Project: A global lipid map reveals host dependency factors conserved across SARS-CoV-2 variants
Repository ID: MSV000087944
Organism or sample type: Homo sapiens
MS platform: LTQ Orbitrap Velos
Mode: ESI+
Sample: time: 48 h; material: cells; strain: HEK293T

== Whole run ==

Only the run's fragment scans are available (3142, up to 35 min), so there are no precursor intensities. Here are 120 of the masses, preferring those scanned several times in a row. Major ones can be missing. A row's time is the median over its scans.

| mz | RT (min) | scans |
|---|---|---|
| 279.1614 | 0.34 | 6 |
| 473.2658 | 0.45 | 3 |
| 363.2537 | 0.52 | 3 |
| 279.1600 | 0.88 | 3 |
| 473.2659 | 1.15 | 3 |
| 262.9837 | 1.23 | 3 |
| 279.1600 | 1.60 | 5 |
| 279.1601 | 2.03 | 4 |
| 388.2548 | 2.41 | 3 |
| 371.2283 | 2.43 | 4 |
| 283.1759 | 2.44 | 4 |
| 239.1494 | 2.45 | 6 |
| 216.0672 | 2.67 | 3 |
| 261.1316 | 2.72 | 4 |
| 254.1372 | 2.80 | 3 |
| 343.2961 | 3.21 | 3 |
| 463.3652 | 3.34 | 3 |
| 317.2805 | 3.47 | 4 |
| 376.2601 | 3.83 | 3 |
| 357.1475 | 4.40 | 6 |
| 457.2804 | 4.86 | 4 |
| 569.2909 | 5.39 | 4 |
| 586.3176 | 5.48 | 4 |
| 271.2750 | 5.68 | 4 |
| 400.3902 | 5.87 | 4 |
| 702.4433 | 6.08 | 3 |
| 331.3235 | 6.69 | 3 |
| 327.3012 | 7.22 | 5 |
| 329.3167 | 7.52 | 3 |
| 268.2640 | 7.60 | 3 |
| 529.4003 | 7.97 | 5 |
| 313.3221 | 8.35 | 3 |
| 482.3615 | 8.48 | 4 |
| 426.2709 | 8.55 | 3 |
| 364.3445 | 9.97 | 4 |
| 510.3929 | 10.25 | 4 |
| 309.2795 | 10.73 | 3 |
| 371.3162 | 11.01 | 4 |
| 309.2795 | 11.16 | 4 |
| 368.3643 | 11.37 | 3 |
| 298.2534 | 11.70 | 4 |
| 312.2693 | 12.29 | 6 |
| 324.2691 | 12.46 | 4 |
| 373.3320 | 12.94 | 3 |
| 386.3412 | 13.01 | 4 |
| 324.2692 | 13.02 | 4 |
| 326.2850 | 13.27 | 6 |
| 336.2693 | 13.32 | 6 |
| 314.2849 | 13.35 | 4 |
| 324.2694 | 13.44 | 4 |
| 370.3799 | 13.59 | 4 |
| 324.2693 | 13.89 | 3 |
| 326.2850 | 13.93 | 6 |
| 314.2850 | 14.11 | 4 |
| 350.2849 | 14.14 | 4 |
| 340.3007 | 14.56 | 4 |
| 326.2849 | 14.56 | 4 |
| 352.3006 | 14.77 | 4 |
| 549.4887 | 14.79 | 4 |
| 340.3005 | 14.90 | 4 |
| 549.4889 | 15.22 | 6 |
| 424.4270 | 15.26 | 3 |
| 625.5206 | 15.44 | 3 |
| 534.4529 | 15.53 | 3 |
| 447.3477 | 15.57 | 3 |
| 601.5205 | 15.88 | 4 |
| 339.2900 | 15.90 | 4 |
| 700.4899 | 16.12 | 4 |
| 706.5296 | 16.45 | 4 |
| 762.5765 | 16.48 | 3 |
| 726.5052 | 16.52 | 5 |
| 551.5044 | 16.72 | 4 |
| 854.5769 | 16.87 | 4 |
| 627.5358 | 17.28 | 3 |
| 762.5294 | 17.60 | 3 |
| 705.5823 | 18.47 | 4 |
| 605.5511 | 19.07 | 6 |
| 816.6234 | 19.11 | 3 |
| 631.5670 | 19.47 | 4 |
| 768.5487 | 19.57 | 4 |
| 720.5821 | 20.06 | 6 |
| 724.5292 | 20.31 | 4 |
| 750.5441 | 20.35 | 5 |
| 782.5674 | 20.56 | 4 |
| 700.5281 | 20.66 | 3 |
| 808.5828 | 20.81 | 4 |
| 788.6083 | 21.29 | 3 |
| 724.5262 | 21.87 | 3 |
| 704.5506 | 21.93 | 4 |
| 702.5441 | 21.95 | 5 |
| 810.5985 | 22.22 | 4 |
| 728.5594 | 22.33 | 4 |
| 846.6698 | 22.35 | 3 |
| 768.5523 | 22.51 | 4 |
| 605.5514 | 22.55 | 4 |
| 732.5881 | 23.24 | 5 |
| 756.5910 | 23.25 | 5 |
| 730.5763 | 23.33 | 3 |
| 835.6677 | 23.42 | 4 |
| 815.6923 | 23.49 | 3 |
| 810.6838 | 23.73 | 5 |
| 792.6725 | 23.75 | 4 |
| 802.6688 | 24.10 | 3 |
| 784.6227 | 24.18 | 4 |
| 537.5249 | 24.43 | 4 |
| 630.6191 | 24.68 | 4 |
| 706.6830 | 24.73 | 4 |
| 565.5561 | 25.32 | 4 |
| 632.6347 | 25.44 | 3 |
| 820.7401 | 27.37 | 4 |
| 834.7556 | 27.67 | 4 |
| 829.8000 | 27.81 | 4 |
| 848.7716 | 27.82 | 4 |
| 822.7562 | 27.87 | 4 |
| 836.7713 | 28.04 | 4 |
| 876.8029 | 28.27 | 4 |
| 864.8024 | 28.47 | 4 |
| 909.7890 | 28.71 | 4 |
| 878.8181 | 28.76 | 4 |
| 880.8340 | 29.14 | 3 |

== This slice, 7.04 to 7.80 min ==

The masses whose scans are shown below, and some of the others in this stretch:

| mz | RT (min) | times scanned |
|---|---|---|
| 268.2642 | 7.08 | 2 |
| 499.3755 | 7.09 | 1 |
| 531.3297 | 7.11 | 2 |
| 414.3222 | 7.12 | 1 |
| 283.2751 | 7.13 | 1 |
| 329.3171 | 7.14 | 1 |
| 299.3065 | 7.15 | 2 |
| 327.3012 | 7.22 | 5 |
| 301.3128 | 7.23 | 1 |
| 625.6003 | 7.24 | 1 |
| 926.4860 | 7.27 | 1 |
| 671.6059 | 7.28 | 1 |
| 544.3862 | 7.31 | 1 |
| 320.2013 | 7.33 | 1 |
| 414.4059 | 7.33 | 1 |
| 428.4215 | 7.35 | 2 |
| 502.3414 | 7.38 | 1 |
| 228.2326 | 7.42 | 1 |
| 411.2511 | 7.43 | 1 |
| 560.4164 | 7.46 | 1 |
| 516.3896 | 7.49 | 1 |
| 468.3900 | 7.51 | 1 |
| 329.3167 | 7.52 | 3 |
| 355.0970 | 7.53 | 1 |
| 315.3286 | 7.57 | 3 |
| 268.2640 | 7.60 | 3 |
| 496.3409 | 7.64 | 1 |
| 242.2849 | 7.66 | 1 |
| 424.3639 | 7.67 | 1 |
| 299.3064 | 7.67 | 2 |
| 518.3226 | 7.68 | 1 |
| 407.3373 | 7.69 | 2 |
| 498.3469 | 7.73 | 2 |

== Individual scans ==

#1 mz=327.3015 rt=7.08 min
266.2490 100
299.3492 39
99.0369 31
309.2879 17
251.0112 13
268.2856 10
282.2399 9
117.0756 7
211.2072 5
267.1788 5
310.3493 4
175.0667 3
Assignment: Ion formula probably C19H39N2O2+.

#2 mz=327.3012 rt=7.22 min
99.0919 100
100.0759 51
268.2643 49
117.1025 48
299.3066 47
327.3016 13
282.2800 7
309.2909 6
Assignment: Likely formula C19H38N2O2 ([M+H]+, ion C19H39N2O2+). Confidence 0.95.
Assigned peaks:
  327.3016 = C19H39N2O2+ precursor
  309.2909 = C19H37N2O+ (H2O lost)
  299.3066 = C18H39N2O+ (CO lost)
  282.2800 = C18H36NO+ (CH3NO lost)
  268.2643 = C17H34NO+ (C2H5NO lost)
  117.1025 = C5H13N2O+
  100.0759 = C5H10NO+
  99.0919 = C5H11N2+
Ranked candidates for C19H38N2O2 [M+H]+:
  7% CCCCCCCCCCCCCC(=O)NCCCCNC=O (in silico)
  3% CCCCCCCCCCCCCC(=O)NCCCNC(C)=O (in silico)
  3% CCCCCCCCCCCCCC(=O)NCCCN(C)C=O (in silico)
  87% not listed

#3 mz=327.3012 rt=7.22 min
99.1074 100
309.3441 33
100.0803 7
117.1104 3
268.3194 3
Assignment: Ion formula probably C19H39N2O2+. Much of the strong signal is not assigned to this ion.

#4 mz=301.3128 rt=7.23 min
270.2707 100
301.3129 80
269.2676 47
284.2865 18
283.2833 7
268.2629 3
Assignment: Ion formula probably C18H39N2O+. The selected precursor is its M+2 isotope peak.

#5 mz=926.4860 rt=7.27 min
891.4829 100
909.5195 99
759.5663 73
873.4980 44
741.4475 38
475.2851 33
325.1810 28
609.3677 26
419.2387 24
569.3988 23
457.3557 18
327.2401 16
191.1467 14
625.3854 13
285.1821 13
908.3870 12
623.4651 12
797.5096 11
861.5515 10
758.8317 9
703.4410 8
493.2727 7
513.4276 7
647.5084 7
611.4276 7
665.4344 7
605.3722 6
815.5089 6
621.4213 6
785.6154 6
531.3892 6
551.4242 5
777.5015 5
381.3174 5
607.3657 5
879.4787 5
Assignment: The ion is C57H68NO10+. A better scan would help confirm this. Much of the strong signal is not assigned to this ion.

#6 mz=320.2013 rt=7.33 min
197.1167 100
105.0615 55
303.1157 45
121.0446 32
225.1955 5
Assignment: Ion formula probably C22H26NO+. A better scan would help confirm this. Much of the strong signal is not assigned to this ion.

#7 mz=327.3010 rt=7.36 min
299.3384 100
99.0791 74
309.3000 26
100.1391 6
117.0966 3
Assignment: The ion is C19H39N2O2+. A better scan would help confirm this. Much of the strong signal is not assigned to this ion.

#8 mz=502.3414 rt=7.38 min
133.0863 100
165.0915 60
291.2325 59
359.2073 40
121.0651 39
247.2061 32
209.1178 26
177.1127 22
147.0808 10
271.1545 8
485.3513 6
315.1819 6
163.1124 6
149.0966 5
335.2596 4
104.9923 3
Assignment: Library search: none. No confident formula. Fragments with one fitting formula: 165.0915 C10H13O2+, 163.1124 C11H15O+, 149.0966 C10H13O+, 133.0863 C6H13O3+, 121.0651 C8H9O+. Commonly read as 133.0863 (polyethylene glycol unit), though other structures fit.

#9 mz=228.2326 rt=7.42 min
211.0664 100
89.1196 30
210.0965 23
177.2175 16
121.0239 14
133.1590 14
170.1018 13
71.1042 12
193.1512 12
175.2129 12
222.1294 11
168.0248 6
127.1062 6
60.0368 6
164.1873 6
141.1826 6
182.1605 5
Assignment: Ion formula probably C14H30NO+. A better scan would help confirm this. Much of the strong signal is not assigned to this ion.

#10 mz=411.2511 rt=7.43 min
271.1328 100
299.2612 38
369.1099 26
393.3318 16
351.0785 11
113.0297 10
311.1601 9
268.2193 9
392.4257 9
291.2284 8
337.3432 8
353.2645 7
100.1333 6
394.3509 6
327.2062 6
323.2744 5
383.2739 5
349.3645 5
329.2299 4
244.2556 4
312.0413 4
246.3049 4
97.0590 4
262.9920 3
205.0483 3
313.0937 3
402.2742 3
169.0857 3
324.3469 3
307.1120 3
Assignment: Ion formula probably C24H36NaO4+. Confidence 0.68.
Assigned peaks:
  271.1328 = C17H19O3+

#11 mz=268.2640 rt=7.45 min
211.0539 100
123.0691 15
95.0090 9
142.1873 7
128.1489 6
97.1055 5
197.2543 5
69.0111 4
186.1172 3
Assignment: Ion formula probably C17H34NO+. A better scan would help confirm this. Much of the strong signal is not assigned to this ion.

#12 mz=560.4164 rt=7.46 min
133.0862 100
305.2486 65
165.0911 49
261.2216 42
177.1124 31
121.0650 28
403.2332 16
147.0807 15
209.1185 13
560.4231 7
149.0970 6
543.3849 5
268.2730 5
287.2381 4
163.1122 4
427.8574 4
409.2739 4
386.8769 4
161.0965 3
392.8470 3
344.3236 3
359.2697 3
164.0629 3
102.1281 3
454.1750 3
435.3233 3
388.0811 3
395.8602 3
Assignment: Likely formula C30H54O8 ([M+NH4]+, ion C30H58NO8+). Confidence 0.95.
Assigned peaks:
  560.4231 = C30H58NO8+ precursor
  403.2332 = C20H35O8+
  305.2486 = C20H33O2+
  287.2381 = C20H31O+
  261.2216 = C18H29O+
  209.1185 = C12H17O3+
  165.0911 = C10H13O2+
  163.1122 = C11H15O+
  149.0970 = C10H13O+
  147.0807 = C10H11O+
  121.0650 = C8H9O+
Ranked candidates for C30H54O8 [M+NH4]+:
  12% CCCCCCCCCCc1ccc(OCCOCCOCCOCCOCCOCCOCCO)cc1 (in silico)
  88% not listed

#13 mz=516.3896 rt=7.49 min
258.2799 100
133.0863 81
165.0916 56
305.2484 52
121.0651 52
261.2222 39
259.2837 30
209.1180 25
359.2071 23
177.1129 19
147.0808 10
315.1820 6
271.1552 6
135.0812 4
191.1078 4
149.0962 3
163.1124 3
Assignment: The ion is C28H54NO7+. Confidence 0.97.
Assigned peaks:
  359.2071 = C18H31O7+
  315.1820 = C16H27O6+
  271.1552 = C14H23O5+
  261.2222 = C18H29O+
  258.2799 = C16H36NO+
  209.1180 = C12H17O3+
  165.0916 = C10H13O2+
  147.0808 = C10H11O+
  121.0651 = C8H9O+

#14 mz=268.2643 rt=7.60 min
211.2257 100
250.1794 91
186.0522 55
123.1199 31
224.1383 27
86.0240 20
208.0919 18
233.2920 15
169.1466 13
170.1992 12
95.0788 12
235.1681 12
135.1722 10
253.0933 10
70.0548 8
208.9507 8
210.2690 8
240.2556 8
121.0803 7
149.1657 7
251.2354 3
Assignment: Ion formula probably C17H34NO+. A better scan would help confirm this. Much of the strong signal is not assigned to this ion.

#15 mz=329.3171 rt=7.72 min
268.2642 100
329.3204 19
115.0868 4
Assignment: Ion formula probably C19H41N2O2+. Confidence 0.87.
Assigned peaks:
  329.3204 = C19H41N2O2+ precursor
  268.2642 = C17H34NO+ (C2H7NO lost)
Ranked candidates for C19H40N2O2 [M+H]+:
  22% N,N-dimethyl-3-(tetradecanoylamino)propan-1-amine oxide, CCCCCCCCCCCCCC(=O)NCCC[N+](C)(C)[O-]
  78% not listed

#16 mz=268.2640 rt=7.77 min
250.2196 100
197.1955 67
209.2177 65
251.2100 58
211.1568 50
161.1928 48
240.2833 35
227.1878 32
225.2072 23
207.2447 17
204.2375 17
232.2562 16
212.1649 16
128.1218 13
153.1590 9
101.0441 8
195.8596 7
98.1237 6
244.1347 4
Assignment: Ion formula probably C17H34NO+. A better scan would help confirm this. Much of the strong signal is not assigned to this ion.

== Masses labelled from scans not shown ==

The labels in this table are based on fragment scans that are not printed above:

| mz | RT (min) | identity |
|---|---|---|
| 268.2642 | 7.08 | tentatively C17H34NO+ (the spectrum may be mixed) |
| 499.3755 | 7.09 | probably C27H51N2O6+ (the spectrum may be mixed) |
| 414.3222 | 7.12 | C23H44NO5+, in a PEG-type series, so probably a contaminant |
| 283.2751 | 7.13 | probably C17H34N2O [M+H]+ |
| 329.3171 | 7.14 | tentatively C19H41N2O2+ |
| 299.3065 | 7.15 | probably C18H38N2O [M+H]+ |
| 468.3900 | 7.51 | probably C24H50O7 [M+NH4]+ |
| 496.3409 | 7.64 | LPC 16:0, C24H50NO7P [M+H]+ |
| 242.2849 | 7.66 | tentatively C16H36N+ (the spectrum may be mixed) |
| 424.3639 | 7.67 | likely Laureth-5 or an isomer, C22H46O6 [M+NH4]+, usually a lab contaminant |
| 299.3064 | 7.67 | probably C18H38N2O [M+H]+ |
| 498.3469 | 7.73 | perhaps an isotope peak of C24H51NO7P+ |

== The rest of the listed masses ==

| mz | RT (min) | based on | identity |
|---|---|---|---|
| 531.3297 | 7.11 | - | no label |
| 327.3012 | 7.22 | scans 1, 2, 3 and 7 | probably C19H38N2O2 [M+H]+ |
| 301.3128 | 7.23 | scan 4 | perhaps an isotope peak of C18H39N2O+ |
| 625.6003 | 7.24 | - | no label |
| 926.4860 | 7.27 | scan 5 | probably C57H68NO10+ (the spectrum may be mixed) |
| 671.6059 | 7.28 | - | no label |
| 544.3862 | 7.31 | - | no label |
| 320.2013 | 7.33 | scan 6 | tentatively C22H26NO+ (the spectrum may be mixed) |
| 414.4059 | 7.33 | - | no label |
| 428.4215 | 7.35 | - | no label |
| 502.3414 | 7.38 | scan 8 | no label |
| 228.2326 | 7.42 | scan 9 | tentatively C14H30NO+ (the spectrum may be mixed) |
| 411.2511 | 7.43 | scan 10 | tentatively C24H36NaO4+ |
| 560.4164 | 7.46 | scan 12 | probably C30H54O8 [M+NH4]+ |
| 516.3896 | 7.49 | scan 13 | C28H54NO7+ |
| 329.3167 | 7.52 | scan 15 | tentatively C19H41N2O2+ |
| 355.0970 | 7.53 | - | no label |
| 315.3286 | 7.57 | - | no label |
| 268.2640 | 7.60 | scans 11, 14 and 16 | tentatively C17H34NO+ (the spectrum may be mixed) |
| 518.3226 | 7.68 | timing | probably [M+Na]+ of the molecule that gives 496.3409 (LPC 16:0) |
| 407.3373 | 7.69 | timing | probably [M+H]+ of the molecule that gives 424.3639 (likely Laureth-5 or an isomer), usually a lab contaminant |

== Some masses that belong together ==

- At 7.64 min, 2 masses probably come from one molecule, LPC 16:0 (C24H50NO7P): 496.3409 [M+H]+ and 518.3226 [M+Na]+.
- At 7.67 min, 2 masses probably come from one molecule, likely Laureth-5 or an isomer (C22H46O6), usually a lab contaminant: 424.3639 [M+NH4]+ and 407.3373 [M+H]+.